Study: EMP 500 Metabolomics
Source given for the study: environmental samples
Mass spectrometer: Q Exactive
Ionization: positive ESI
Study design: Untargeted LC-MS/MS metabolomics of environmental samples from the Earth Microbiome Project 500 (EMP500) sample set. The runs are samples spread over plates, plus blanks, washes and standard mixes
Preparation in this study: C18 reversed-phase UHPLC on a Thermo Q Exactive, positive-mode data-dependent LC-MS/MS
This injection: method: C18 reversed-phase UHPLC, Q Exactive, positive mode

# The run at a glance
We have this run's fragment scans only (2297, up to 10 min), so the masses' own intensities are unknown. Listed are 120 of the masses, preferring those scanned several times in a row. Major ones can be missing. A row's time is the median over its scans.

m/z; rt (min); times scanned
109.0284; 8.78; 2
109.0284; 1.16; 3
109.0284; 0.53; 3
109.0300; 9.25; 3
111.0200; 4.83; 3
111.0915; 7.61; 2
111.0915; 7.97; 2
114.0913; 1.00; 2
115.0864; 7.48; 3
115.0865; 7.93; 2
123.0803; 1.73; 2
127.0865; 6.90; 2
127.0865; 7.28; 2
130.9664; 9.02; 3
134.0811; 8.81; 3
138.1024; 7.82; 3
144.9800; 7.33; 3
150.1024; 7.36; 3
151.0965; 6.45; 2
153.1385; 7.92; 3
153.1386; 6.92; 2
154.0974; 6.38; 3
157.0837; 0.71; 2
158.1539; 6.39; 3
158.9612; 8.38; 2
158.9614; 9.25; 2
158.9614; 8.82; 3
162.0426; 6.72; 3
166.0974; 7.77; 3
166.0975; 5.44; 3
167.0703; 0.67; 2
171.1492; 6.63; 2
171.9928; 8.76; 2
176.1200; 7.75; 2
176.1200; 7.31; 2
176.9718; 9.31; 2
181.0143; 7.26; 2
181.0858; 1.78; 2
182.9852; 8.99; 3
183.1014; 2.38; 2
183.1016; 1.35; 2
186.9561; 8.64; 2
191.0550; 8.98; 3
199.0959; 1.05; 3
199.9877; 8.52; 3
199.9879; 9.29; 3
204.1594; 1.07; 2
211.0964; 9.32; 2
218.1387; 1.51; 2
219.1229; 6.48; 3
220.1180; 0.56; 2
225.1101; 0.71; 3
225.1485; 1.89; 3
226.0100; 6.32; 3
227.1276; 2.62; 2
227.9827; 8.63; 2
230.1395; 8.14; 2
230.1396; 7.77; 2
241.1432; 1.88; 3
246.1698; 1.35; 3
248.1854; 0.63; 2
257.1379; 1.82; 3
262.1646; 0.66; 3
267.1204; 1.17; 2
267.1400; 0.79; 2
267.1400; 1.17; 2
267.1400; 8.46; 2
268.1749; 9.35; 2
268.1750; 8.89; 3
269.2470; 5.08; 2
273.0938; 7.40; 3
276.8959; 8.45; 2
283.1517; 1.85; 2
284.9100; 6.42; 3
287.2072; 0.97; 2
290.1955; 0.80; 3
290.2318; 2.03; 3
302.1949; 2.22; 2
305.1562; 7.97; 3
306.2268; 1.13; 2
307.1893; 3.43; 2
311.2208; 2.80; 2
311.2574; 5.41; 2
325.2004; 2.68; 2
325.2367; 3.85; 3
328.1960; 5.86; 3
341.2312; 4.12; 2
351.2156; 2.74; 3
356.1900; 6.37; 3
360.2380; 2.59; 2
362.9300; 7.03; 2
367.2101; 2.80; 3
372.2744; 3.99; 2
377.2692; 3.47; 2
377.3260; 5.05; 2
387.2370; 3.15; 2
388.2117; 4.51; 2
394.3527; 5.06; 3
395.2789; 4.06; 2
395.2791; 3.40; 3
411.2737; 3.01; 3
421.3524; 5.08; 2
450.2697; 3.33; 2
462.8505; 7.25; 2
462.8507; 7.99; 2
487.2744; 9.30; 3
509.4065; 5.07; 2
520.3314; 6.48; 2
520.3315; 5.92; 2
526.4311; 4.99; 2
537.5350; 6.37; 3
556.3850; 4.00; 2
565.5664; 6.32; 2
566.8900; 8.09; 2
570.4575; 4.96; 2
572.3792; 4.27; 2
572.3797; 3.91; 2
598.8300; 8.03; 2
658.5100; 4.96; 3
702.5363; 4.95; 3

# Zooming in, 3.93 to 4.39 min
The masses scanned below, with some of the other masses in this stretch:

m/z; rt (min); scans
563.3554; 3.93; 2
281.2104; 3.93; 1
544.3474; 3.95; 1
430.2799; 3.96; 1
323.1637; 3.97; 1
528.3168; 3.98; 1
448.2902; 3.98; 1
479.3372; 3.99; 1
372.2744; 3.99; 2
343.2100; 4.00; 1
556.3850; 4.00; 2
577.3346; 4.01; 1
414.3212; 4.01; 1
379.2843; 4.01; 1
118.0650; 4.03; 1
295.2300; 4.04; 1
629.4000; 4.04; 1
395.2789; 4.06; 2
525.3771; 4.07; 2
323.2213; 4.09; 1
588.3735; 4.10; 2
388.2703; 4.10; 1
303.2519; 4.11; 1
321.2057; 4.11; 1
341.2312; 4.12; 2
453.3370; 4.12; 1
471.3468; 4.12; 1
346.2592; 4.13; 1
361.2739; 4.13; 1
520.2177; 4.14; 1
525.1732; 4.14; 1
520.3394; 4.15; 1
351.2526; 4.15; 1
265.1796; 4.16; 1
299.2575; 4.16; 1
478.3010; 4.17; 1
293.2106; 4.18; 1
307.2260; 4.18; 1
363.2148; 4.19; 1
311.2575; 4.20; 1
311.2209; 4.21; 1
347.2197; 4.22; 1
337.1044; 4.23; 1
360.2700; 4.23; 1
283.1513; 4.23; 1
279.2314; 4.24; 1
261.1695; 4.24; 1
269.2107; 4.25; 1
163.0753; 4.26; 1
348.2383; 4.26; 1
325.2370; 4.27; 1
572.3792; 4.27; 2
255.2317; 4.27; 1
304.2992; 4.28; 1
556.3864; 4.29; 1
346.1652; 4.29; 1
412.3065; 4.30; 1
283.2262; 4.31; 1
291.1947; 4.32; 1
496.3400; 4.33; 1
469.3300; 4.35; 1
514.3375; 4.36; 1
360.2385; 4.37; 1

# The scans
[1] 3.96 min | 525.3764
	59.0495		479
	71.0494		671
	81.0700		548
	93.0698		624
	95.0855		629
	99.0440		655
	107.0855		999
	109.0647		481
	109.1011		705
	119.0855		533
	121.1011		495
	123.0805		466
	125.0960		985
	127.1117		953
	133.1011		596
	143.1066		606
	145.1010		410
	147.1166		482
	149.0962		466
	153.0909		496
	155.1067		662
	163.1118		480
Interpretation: Likely formula C30H52O7 ([M+H]+, ion C30H53O7+). Likely class: Prenol lipids.
Peak formulas, by exact mass:
  163.1118 C11H15O+
  155.1067 C9H15O2+
  153.0909 C9H13O2+
  149.0962 C10H13O+
  147.1166 C11H15+
  145.1010 C11H13+
  143.1066 C8H15O2+
  133.1011 C10H13+
  127.1117 C8H15O+
  125.0960 C8H13O+
  123.0805 C8H11O+
  121.1011 C9H13+
  119.0855 C9H11+
  109.1011 C8H13+
  109.0647 C7H9O+
  107.0855 C8H11+
  99.0440 C5H7O2+
  95.0855 C7H11+
  93.0698 C7H9+
  81.0700 C6H9+
  71.0494 C4H7O+
  59.0495 C3H7O+

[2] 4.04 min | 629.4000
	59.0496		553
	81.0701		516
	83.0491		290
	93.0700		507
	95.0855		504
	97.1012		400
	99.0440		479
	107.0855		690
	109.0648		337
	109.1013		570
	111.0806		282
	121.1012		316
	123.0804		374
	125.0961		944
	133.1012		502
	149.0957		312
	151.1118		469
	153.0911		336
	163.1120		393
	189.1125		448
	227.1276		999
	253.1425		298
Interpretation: Tentative composition C32H57N2O10+. This ion alone may not settle the call.
Peak formulas, by exact mass:
  253.1425 C14H21O4+
  227.1276 C12H19O4+
  189.1125 C9H17O4+
  163.1120 C11H15O+
  153.0911 C9H13O2+
  151.1118 C10H15O+
  149.0957 C10H13O+
  133.1012 C10H13+
  125.0961 C8H13O+
  123.0804 C8H11O+
  121.1012 C9H13+
  111.0806 C7H11O+
  109.1013 C8H13+
  109.0648 C7H9O+
  107.0855 C8H11+
  99.0440 C5H7O2+
  97.1012 C7H13+
  95.0855 C7H11+
  93.0700 C7H9+
  83.0491 C5H7O+
  81.0701 C6H9+
  59.0496 C3H7O+

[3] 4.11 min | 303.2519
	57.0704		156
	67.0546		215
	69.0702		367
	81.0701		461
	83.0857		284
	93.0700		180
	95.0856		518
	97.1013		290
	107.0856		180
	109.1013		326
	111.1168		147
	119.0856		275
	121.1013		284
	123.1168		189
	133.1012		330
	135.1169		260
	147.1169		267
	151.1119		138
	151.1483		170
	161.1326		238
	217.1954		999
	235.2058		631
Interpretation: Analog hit: Nephrosteranic acid | CCCCCCCCCCCC1OC(=O)C(C)C1C(=O)O | [M+H]+ | delta +4.0313 | +H4. (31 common, 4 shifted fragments) That gives C17H34O4 ([M+H]+). Most simply four more hydrogens, position undetermined. The scaffold is a hypothesis.
Peak formulas, by exact mass:
  235.2058 C16H27O+
  217.1954 C16H25+
  161.1326 C12H17+
  151.1483 C11H19+
  151.1119 C10H15O+
  147.1169 C11H15+
  135.1169 C10H15+
  133.1012 C10H13+
  123.1168 C9H15+
  121.1013 C9H13+
  119.0856 C9H11+
  111.1168 C8H15+
  109.1013 C8H13+
  107.0856 C8H11+
  97.1013 C7H13+
  95.0856 C7H11+
  93.0700 C7H9+
  83.0857 C6H11+
  81.0701 C6H9+
  69.0702 C5H9+
  67.0546 C5H7+
  57.0704 C4H9+

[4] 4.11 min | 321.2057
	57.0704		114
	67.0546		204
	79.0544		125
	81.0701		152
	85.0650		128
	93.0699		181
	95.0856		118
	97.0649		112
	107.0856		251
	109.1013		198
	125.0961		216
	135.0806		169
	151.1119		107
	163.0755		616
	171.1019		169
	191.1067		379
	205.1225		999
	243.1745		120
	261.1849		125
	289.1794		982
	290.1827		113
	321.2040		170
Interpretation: Composition C19H29O4+; not identified further.
Peak formulas, by exact mass:
  321.2040 C19H29O4+ (precursor)
  289.1794 C18H25O3+
  261.1849 C17H25O2+
  243.1745 C17H23O+
  205.1225 C13H17O2+
  191.1067 C12H15O2+
  171.1019 C9H15O3+
  163.0755 C10H11O2+
  151.1119 C10H15O+
  135.0806 C9H11O+
  125.0961 C8H13O+
  109.1013 C8H13+
  107.0856 C8H11+
  97.0649 C6H9O+
  95.0856 C7H11+
  93.0699 C7H9+
  85.0650 C5H9O+
  81.0701 C6H9+
  79.0544 C6H7+
  67.0546 C5H7+
  57.0704 C4H9+

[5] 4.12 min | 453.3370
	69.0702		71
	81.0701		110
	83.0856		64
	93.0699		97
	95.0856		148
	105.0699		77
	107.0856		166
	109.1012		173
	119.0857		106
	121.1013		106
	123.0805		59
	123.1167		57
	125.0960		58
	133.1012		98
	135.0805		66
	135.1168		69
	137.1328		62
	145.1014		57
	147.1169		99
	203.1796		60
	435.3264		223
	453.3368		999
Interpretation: Composition C30H45O3+; not identified further.
Peak formulas, by exact mass:
  453.3368 C30H45O3+ (precursor)
  435.3264 C30H43O2+
  203.1796 C15H23+
  147.1169 C11H15+
  145.1014 C11H13+
  137.1328 C10H17+
  135.1168 C10H15+
  135.0805 C9H11O+
  133.1012 C10H13+
  125.0960 C8H13O+
  123.1167 C9H15+
  123.0805 C8H11O+
  121.1013 C9H13+
  119.0857 C9H11+
  109.1012 C8H13+
  107.0856 C8H11+
  105.0699 C8H9+
  95.0856 C7H11+
  93.0699 C7H9+
  83.0856 C6H11+
  81.0701 C6H9+
  69.0702 C5H9+

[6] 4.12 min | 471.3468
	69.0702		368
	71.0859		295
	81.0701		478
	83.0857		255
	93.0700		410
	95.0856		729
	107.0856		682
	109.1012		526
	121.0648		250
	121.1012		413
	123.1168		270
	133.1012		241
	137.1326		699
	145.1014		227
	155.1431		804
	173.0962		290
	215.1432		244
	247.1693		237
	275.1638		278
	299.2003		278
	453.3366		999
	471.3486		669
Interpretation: Composition C30H47O4+; not identified further.
Peak formulas, by exact mass:
  471.3486 C30H47O4+ (precursor)
  453.3366 C30H45O3+
  299.2003 C20H27O2+
  275.1638 C17H23O3+
  247.1693 C16H23O2+
  215.1432 C15H19O+
  173.0962 C12H13O+
  155.1431 C10H19O+
  145.1014 C11H13+
  137.1326 C10H17+
  133.1012 C10H13+
  123.1168 C9H15+
  121.1012 C9H13+
  121.0648 C8H9O+
  109.1012 C8H13+
  107.0856 C8H11+
  95.0856 C7H11+
  93.0700 C7H9+
  83.0857 C6H11+
  81.0701 C6H9+
  71.0859 C5H11+
  69.0702 C5H9+

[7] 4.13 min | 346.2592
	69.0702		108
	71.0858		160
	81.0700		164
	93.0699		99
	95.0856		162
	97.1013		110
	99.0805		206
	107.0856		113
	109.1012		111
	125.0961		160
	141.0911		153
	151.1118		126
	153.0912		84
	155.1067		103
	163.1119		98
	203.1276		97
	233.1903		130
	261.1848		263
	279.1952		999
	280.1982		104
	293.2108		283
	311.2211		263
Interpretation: Losses from the precursor: H2O + NH3 to 311.2211. Candidate ion formulas, none certain: C18H36NO5+ 0.71. Assuming C18H36NO5+: assigned ions: 311.2211 C18H31O4+, 293.2108 C18H29O3+, 279.1952 C17H27O3+, 261.1848 C17H25O2+, 233.1903 C16H25O+, 203.1276 C10H19O4+, 163.1119 C11H15O+, 155.1067 C9H15O2+, 153.0912 C9H13O2+, 151.1118 C10H15O+, 141.0911 C8H13O2+, 125.0961 C8H13O+, 109.1012 C8H13+, 107.0856 C8H11+, 99.0805 C6H11O+, 97.1013 C7H13+, 95.0856 C7H11+, 93.0699 C7H9+, 81.0700 C6H9+, 71.0858 C5H11+, 69.0702 C5H9+. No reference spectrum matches.

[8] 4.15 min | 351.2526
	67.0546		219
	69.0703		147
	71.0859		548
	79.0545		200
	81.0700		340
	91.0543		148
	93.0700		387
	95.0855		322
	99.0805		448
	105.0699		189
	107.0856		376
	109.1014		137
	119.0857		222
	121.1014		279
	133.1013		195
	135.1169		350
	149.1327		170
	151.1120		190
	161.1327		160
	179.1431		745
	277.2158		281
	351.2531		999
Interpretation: Composition C21H35O4+; not identified further.
Peak formulas, by exact mass:
  351.2531 C21H35O4+ (precursor)
  277.2158 C18H29O2+
  179.1431 C12H19O+
  161.1327 C12H17+
  151.1120 C10H15O+
  149.1327 C11H17+
  135.1169 C10H15+
  133.1013 C10H13+
  121.1014 C9H13+
  119.0857 C9H11+
  109.1014 C8H13+
  107.0856 C8H11+
  105.0699 C8H9+
  99.0805 C6H11O+
  95.0855 C7H11+
  93.0700 C7H9+
  91.0543 C7H7+
  81.0700 C6H9+
  79.0545 C6H7+
  71.0859 C5H11+
  69.0703 C5H9+
  67.0546 C5H7+

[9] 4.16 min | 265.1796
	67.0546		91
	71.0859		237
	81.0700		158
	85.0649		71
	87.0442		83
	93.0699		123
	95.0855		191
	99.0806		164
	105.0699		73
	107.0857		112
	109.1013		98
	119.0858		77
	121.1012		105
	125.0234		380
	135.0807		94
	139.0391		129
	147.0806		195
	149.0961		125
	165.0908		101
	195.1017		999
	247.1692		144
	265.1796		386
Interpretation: Composition C16H25O3+; not identified further.
Peak formulas, by exact mass:
  265.1796 C16H25O3+ (precursor)
  247.1692 C16H23O2+
  195.1017 C11H15O3+
  165.0908 C10H13O2+
  149.0961 C10H13O+
  147.0806 C10H11O+
  139.0391 C7H7O3+
  135.0807 C9H11O+
  125.0234 C6H5O3+
  121.1012 C9H13+
  119.0858 C9H11+
  109.1013 C8H13+
  107.0857 C8H11+
  105.0699 C8H9+
  99.0806 C6H11O+
  95.0855 C7H11+
  93.0699 C7H9+
  87.0442 C4H7O2+
  85.0649 C5H9O+
  81.0700 C6H9+
  71.0859 C5H11+
  67.0546 C5H7+

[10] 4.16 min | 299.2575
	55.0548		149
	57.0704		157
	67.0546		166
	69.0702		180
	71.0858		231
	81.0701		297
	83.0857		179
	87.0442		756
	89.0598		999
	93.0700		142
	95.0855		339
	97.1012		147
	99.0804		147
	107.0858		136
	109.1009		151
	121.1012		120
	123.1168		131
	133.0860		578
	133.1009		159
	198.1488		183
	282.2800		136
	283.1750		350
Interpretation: Composition C18H35O3+; not identified further.
Peak formulas, by exact mass:
  133.1009 C10H13+
  123.1168 C9H15+
  121.1012 C9H13+
  109.1009 C8H13+
  107.0858 C8H11+
  99.0804 C6H11O+
  97.1012 C7H13+
  95.0855 C7H11+
  93.0700 C7H9+
  87.0442 C4H7O2+
  83.0857 C6H11+
  81.0701 C6H9+
  71.0858 C5H11+
  69.0702 C5H9+
  67.0546 C5H7+
  57.0704 C4H9+
  55.0548 C4H7+

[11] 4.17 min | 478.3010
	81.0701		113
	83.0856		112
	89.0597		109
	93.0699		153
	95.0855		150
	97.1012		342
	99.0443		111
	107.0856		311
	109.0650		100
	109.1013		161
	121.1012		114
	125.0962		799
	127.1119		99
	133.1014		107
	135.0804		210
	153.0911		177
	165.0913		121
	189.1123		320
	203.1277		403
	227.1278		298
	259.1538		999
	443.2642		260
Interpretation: Tentative composition C23H44NO9+.
Peak formulas, by exact mass:
  443.2642 C23H39O8+
  259.1538 C13H23O5+
  227.1278 C12H19O4+
  203.1277 C10H19O4+
  189.1123 C9H17O4+
  165.0913 C10H13O2+
  153.0911 C9H13O2+
  135.0804 C9H11O+
  133.1014 C10H13+
  127.1119 C8H15O+
  125.0962 C8H13O+
  121.1012 C9H13+
  109.1013 C8H13+
  109.0650 C7H9O+
  107.0856 C8H11+
  99.0443 C5H7O2+
  97.1012 C7H13+
  95.0855 C7H11+
  93.0699 C7H9+
  89.0597 C4H9O2+
  83.0856 C6H11+
  81.0701 C6H9+

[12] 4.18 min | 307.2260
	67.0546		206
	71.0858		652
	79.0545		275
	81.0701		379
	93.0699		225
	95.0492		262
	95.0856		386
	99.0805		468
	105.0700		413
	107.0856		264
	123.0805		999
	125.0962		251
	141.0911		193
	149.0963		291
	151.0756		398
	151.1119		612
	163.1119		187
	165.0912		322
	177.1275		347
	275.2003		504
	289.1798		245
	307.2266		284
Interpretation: Composition C19H31O3+; not identified further.
Peak formulas, by exact mass:
  307.2266 C19H31O3+ (precursor)
  275.2003 C18H27O2+
  177.1275 C12H17O+
  165.0912 C10H13O2+
  163.1119 C11H15O+
  151.1119 C10H15O+
  151.0756 C9H11O2+
  149.0963 C10H13O+
  141.0911 C8H13O2+
  125.0962 C8H13O+
  123.0805 C8H11O+
  107.0856 C8H11+
  105.0700 C8H9+
  99.0805 C6H11O+
  95.0856 C7H11+
  95.0492 C6H7O+
  93.0699 C7H9+
  81.0701 C6H9+
  79.0545 C6H7+
  71.0858 C5H11+
  67.0546 C5H7+

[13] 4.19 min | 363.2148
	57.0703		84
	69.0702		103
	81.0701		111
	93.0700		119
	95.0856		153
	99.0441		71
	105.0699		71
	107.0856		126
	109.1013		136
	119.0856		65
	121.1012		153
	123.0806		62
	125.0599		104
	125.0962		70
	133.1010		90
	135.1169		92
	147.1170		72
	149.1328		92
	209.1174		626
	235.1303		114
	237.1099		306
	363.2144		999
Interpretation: Likely formula C19H32O5 ([M+Na]+, ion C19H32NaO5+). This scan alone may not settle the call.
Peak formulas, by exact mass:
  363.2144 C19H32NaO5+ (precursor)
  237.1099 C11H18NaO4+
  235.1303 C12H20NaO3+
  209.1174 C12H17O3+
  149.1328 C11H17+
  147.1170 C11H15+
  135.1169 C10H15+
  133.1010 C10H13+
  125.0962 C8H13O+
  125.0599 C7H9O2+
  123.0806 C8H11O+
  121.1012 C9H13+
  119.0856 C9H11+
  109.1013 C8H13+
  107.0856 C8H11+
  105.0699 C8H9+
  99.0441 C5H7O2+
  95.0856 C7H11+
  93.0700 C7H9+
  81.0701 C6H9+
  69.0702 C5H9+
  57.0703 C4H9+

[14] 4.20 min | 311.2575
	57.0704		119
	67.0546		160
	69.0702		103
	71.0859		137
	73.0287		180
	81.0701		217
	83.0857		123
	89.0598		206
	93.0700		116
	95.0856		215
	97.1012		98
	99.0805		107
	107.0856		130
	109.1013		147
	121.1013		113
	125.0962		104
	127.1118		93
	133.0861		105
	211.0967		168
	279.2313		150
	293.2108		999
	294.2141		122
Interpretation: Composition C19H35O3+; not identified further.
Peak formulas, by exact mass:
  279.2313 C18H31O2+
  127.1118 C8H15O+
  125.0962 C8H13O+
  121.1013 C9H13+
  109.1013 C8H13+
  107.0856 C8H11+
  99.0805 C6H11O+
  97.1012 C7H13+
  95.0856 C7H11+
  93.0700 C7H9+
  83.0857 C6H11+
  81.0701 C6H9+
  73.0287 C3H5O2+
  71.0859 C5H11+
  69.0702 C5H9+
  67.0546 C5H7+
  57.0704 C4H9+

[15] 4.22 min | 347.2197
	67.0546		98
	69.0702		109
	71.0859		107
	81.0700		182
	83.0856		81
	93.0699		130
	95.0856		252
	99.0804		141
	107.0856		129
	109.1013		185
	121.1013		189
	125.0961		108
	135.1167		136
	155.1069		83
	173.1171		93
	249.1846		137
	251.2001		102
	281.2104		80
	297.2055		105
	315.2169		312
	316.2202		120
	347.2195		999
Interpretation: Likely formula C19H32O4 ([M+Na]+, ion C19H32NaO4+). This scan alone may not settle the call.
Peak formulas, by exact mass:
  347.2195 C19H32NaO4+ (precursor)
  297.2055 C17H29O4+
  281.2104 C17H29O3+
  251.2001 C16H27O2+
  249.1846 C16H25O2+
  173.1171 C9H17O3+
  155.1069 C9H15O2+
  135.1167 C10H15+
  125.0961 C8H13O+
  121.1013 C9H13+
  109.1013 C8H13+
  107.0856 C8H11+
  99.0804 C6H11O+
  95.0856 C7H11+
  93.0699 C7H9+
  83.0856 C6H11+
  81.0700 C6H9+
  71.0859 C5H11+
  69.0702 C5H9+
  67.0546 C5H7+

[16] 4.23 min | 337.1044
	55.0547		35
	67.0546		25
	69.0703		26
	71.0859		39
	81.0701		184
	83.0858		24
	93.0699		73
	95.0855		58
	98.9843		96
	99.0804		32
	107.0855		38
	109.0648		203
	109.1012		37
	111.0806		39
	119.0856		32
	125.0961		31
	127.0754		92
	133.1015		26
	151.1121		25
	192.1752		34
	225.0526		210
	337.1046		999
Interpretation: Likely formula C18H18O5 ([M+Na]+, ion C18H18NaO5+). This scan alone may not settle the call.
Peak formulas, by exact mass:
  337.1046 C18H18NaO5+ (precursor)
  225.0526 C12H10NaO3+
  151.1121 C10H15O+
  133.1015 C10H13+
  127.0754 C7H11O2+
  125.0961 C8H13O+
  119.0856 C9H11+
  111.0806 C7H11O+
  109.1012 C8H13+
  109.0648 C7H9O+
  107.0855 C8H11+
  99.0804 C6H11O+
  95.0855 C7H11+
  93.0699 C7H9+
  83.0858 C6H11+
  81.0701 C6H9+
  71.0859 C5H11+
  69.0703 C5H9+
  67.0546 C5H7+
  55.0547 C4H7+

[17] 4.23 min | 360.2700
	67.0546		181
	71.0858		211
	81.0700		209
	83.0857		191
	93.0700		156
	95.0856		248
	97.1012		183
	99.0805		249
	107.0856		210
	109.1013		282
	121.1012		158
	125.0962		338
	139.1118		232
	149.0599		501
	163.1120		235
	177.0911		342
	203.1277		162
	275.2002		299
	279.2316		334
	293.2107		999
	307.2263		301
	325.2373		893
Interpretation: By mass alone: 139.1118 C9H15O+, 125.0962 C8H13O+, 121.1012 C9H13+, 109.1013 C8H13+, 107.0856 C8H11+, 99.0805 C6H11O+, 97.1012 C7H13+, 95.0856 C7H11+, 93.0700 C7H9+, 83.0857 C6H11+, 81.0700 C6H9+, 71.0858 C5H11+, 67.0546 C5H7+. No confident formula. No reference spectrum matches.

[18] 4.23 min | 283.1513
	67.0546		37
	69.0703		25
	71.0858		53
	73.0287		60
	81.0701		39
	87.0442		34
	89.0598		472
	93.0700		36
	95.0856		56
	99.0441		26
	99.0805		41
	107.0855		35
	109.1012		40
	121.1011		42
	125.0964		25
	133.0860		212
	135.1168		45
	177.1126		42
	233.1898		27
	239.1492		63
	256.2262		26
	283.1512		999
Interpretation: Likely formula C13H24O5 ([M+Na]+, ion C13H24NaO5+). This ion alone may not settle the call.
Peak formulas, by exact mass:
  283.1512 C13H24NaO5+ (precursor)
  177.1126 C8H17O4+
  135.1168 C10H15+
  133.0860 C6H13O3+
  125.0964 C8H13O+
  121.1011 C9H13+
  109.1012 C8H13+
  107.0855 C8H11+
  99.0805 C6H11O+
  99.0441 C5H7O2+
  95.0856 C7H11+
  93.0700 C7H9+
  89.0598 C4H9O2+
  87.0442 C4H7O2+
  81.0701 C6H9+
  73.0287 C3H5O2+
  71.0858 C5H11+
  69.0703 C5H9+
  67.0546 C5H7+

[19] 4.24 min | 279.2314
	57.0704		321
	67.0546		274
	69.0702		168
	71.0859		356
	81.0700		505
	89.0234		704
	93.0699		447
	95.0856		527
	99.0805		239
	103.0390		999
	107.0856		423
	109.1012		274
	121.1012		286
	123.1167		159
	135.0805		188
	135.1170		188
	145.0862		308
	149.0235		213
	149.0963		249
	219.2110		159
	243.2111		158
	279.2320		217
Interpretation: Composition C18H31O2+; not identified further.
Peak formulas, by exact mass:
  279.2320 C18H31O2+ (precursor)
  243.2111 C18H27+
  219.2110 C16H27+
  149.0963 C10H13O+
  135.1170 C10H15+
  135.0805 C9H11O+
  123.1167 C9H15+
  121.1012 C9H13+
  109.1012 C8H13+
  107.0856 C8H11+
  99.0805 C6H11O+
  95.0856 C7H11+
  93.0699 C7H9+
  81.0700 C6H9+
  71.0859 C5H11+
  69.0702 C5H9+
  67.0546 C5H7+
  57.0704 C4H9+

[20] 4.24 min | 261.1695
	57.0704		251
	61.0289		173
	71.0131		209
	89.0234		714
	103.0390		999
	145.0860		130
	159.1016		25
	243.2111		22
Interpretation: Appears at about the same time as scan 18, and together they fit one molecule, C13H24O5, as [M+Na]+ there and [M+H]+ here. That would make the ion C13H25O5+.
Peak formulas, by exact mass:
  145.0860 C7H13O3+
  103.0390 C4H7O3+
  89.0234 C3H5O3+
  71.0131 C3H3O2+
  61.0289 C2H5O2+
  57.0704 C4H9+

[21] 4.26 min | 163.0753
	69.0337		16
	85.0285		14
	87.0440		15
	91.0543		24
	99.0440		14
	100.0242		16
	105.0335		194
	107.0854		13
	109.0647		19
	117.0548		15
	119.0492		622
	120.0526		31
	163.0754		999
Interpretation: Composition C10H11O2+; not identified further. Possibly formed in the source.
Peak formulas, by exact mass:
  163.0754 C10H11O2+ (precursor)
  119.0492 C8H7O+
  105.0335 C7H5O+

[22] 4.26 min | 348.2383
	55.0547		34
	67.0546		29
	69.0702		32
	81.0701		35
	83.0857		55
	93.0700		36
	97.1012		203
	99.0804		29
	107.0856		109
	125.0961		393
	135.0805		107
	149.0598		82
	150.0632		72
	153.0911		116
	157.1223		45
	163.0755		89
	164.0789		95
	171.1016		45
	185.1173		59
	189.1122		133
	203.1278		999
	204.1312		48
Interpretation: Likely formula C17H30O6 ([M+NH4]+, ion C17H34NO6+).
Peak formulas, by exact mass:
  203.1278 C10H19O4+
  189.1122 C9H17O4+
  185.1173 C10H17O3+
  171.1016 C9H15O3+
  163.0755 C10H11O2+
  157.1223 C9H17O2+
  153.0911 C9H13O2+
  149.0598 C9H9O2+
  135.0805 C9H11O+
  125.0961 C8H13O+
  107.0856 C8H11+
  97.1012 C7H13+
  83.0857 C6H11+

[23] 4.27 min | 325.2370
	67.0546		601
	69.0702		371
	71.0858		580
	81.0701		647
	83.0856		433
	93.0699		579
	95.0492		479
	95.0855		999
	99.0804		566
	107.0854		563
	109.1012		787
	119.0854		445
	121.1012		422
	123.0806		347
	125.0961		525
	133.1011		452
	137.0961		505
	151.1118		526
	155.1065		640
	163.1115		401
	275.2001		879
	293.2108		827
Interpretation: Appears at about the same time as scan 15, and together they fit one molecule, C19H32O4, as [M+Na]+ there and [M+H]+ here. The ion is then C19H33O4+.
Peak formulas, by exact mass:
  293.2108 C18H29O3+
  275.2001 C18H27O2+
  163.1115 C11H15O+
  155.1065 C9H15O2+
  151.1118 C10H15O+
  137.0961 C9H13O+
  133.1011 C10H13+
  125.0961 C8H13O+
  123.0806 C8H11O+
  121.1012 C9H13+
  119.0854 C9H11+
  109.1012 C8H13+
  107.0854 C8H11+
  99.0804 C6H11O+
  95.0855 C7H11+
  95.0492 C6H7O+
  93.0699 C7H9+
  83.0856 C6H11+
  81.0701 C6H9+
  71.0858 C5H11+
  69.0702 C5H9+
  67.0546 C5H7+

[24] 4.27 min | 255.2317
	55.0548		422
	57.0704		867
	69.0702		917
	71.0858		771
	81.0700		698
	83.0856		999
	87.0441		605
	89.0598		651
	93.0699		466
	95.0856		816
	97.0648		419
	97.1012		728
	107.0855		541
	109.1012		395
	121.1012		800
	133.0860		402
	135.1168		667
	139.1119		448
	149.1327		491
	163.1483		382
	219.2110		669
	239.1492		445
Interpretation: Composition C16H31O2+; not identified further. Likely class: Fatty Acyls.
Peak formulas, by exact mass:
  219.2110 C16H27+
  139.1119 C9H15O+
  135.1168 C10H15+
  121.1012 C9H13+
  109.1012 C8H13+
  107.0855 C8H11+
  97.1012 C7H13+
  97.0648 C6H9O+
  95.0856 C7H11+
  93.0699 C7H9+
  87.0441 C4H7O2+
  83.0856 C6H11+
  81.0700 C6H9+
  71.0858 C5H11+
  69.0702 C5H9+
  57.0704 C4H9+
  55.0548 C4H7+

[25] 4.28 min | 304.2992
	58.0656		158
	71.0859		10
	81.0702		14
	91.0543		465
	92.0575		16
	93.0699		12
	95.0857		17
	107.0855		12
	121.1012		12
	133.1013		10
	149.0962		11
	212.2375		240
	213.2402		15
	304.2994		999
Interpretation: [M]+ of C21H38N; a weak lead is Benzododecinium, CCCCCCCCCCCC[N+](C)(C)Cc1ccccc1 or something close to it. Likely class: Benzene and substituted derivatives.
Peak formulas, by exact mass:
  304.2994 C21H38N+ (precursor)
  212.2375 C14H30N+
  91.0543 C7H7+
  58.0656 C3H8N+

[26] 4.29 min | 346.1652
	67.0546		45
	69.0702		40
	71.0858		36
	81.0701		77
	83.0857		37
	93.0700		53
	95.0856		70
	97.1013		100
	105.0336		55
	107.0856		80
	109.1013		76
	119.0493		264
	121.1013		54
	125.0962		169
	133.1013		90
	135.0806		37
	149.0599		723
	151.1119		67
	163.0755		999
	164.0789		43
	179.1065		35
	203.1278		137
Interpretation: [M+NH4]+ of C19H20O5; a weak lead is 2-(2-benzoyloxyethoxy)ethyl 4-methylbenzoate, Cc1ccc(C(=O)OCCOCCOC(=O)c2ccccc2)cc1 or something close to it.
Ranked candidates for C19H20O5 [M+NH4]+:
  2-(2-benzoyloxyethoxy)ethyl 4-methylbenzoate, Cc1ccc(C(=O)OCCOCCOC(=O)c2ccccc2)cc1 38%
  not listed 62%
Peak formulas, by exact mass:
  203.1278 C10H19O4+
  163.0755 C10H11O2+
  151.1119 C10H15O+
  149.0599 C9H9O2+
  133.1013 C10H13+
  125.0962 C8H13O+
  121.1013 C9H13+
  119.0493 C8H7O+
  109.1013 C8H13+
  107.0856 C8H11+
  105.0336 C7H5O+
  97.1013 C7H13+
  95.0856 C7H11+
  93.0700 C7H9+
  81.0701 C6H9+
  67.0546 C5H7+

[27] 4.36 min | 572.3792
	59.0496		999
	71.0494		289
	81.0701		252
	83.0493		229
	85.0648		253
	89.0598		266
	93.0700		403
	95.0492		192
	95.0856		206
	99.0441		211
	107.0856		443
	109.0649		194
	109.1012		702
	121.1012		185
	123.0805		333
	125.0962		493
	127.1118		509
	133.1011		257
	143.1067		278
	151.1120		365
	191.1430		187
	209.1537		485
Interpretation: Tentative composition C30H54NO9+. This ion alone may not settle the call.
Peak formulas, by exact mass:
  209.1537 C13H21O2+
  191.1430 C13H19O+
  151.1120 C10H15O+
  143.1067 C8H15O2+
  133.1011 C10H13+
  127.1118 C8H15O+
  125.0962 C8H13O+
  123.0805 C8H11O+
  121.1012 C9H13+
  109.1012 C8H13+
  109.0649 C7H9O+
  107.0856 C8H11+
  99.0441 C5H7O2+
  95.0856 C7H11+
  95.0492 C6H7O+
  93.0700 C7H9+
  89.0598 C4H9O2+
  85.0648 C5H9O+
  83.0493 C5H7O+
  81.0701 C6H9+
  71.0494 C4H7O+
  59.0496 C3H7O+

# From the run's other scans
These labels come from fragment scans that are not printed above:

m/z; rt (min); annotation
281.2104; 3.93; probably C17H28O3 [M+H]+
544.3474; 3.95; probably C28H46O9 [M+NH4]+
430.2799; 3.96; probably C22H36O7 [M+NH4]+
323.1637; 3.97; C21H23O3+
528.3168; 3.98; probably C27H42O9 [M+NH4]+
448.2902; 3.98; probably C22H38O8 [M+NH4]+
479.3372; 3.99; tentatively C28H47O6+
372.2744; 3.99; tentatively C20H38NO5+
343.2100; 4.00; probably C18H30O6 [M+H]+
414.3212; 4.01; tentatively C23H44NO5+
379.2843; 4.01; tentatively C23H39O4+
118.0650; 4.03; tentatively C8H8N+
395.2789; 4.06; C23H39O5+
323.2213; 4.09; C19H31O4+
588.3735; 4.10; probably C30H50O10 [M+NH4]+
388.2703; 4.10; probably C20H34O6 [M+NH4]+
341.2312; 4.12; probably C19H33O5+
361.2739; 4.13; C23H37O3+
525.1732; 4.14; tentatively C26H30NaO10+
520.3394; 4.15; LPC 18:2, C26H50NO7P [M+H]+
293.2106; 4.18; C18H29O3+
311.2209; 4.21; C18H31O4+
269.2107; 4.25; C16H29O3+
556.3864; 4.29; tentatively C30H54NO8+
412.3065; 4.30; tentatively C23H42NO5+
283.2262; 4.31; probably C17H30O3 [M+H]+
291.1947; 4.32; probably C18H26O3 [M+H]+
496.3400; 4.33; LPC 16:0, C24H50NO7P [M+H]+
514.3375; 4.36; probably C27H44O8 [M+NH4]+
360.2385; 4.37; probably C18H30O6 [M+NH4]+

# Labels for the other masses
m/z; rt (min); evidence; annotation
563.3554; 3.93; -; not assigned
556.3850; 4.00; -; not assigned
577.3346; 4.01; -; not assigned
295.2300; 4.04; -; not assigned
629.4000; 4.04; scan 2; tentatively C32H57N2O10+
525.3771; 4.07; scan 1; probably C30H52O7 [M+H]+
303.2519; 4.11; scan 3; probably C17H34O4 [M+H]+
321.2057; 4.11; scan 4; C19H29O4+
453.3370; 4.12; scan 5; C30H45O3+
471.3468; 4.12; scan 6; C30H47O4+
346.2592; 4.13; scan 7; not assigned
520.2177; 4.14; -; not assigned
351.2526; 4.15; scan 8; C21H35O4+
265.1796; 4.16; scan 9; C16H25O3+
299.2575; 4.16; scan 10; C18H35O3+
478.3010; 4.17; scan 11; tentatively C23H44NO9+
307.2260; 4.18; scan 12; C19H31O3+
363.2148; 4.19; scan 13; probably C19H32O5 [M+Na]+
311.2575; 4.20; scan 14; C19H35O3+
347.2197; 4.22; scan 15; probably C19H32O4 [M+Na]+
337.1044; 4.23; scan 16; probably C18H18O5 [M+Na]+
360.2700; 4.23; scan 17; not assigned
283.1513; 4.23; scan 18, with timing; probably [M+Na]+ of the molecule that gives 261.1695 (C13H24O5)
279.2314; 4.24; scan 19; C18H31O2+
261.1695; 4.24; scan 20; probably C13H24O5 [M+H]+
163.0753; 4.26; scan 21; C10H11O2+
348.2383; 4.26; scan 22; probably C17H30O6 [M+NH4]+
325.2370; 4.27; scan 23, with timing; probably [M+H]+ of the molecule that gives 347.2197 (C19H32O4)
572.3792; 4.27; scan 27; tentatively C30H54NO9+
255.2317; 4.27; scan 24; C16H31O2+
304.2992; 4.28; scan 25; tentatively Benzododecinium or an isomer, C21H38N [M]+, usually a lab contaminant
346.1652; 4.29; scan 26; tentatively 2-(2-benzoyloxyethoxy)ethyl 4-methylbenzoate or an isomer, C19H20O5 [M+NH4]+, usually a lab contaminant
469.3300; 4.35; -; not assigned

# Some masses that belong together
- At 4.22 min, 2 masses probably come from one molecule, C19H32O4: 347.2197 [M+Na]+ and 325.2370 [M+H]+.
- At 4.24 min, 2 masses probably come from one molecule, C13H24O5: 261.1695 [M+H]+ and 283.1513 [M+Na]+.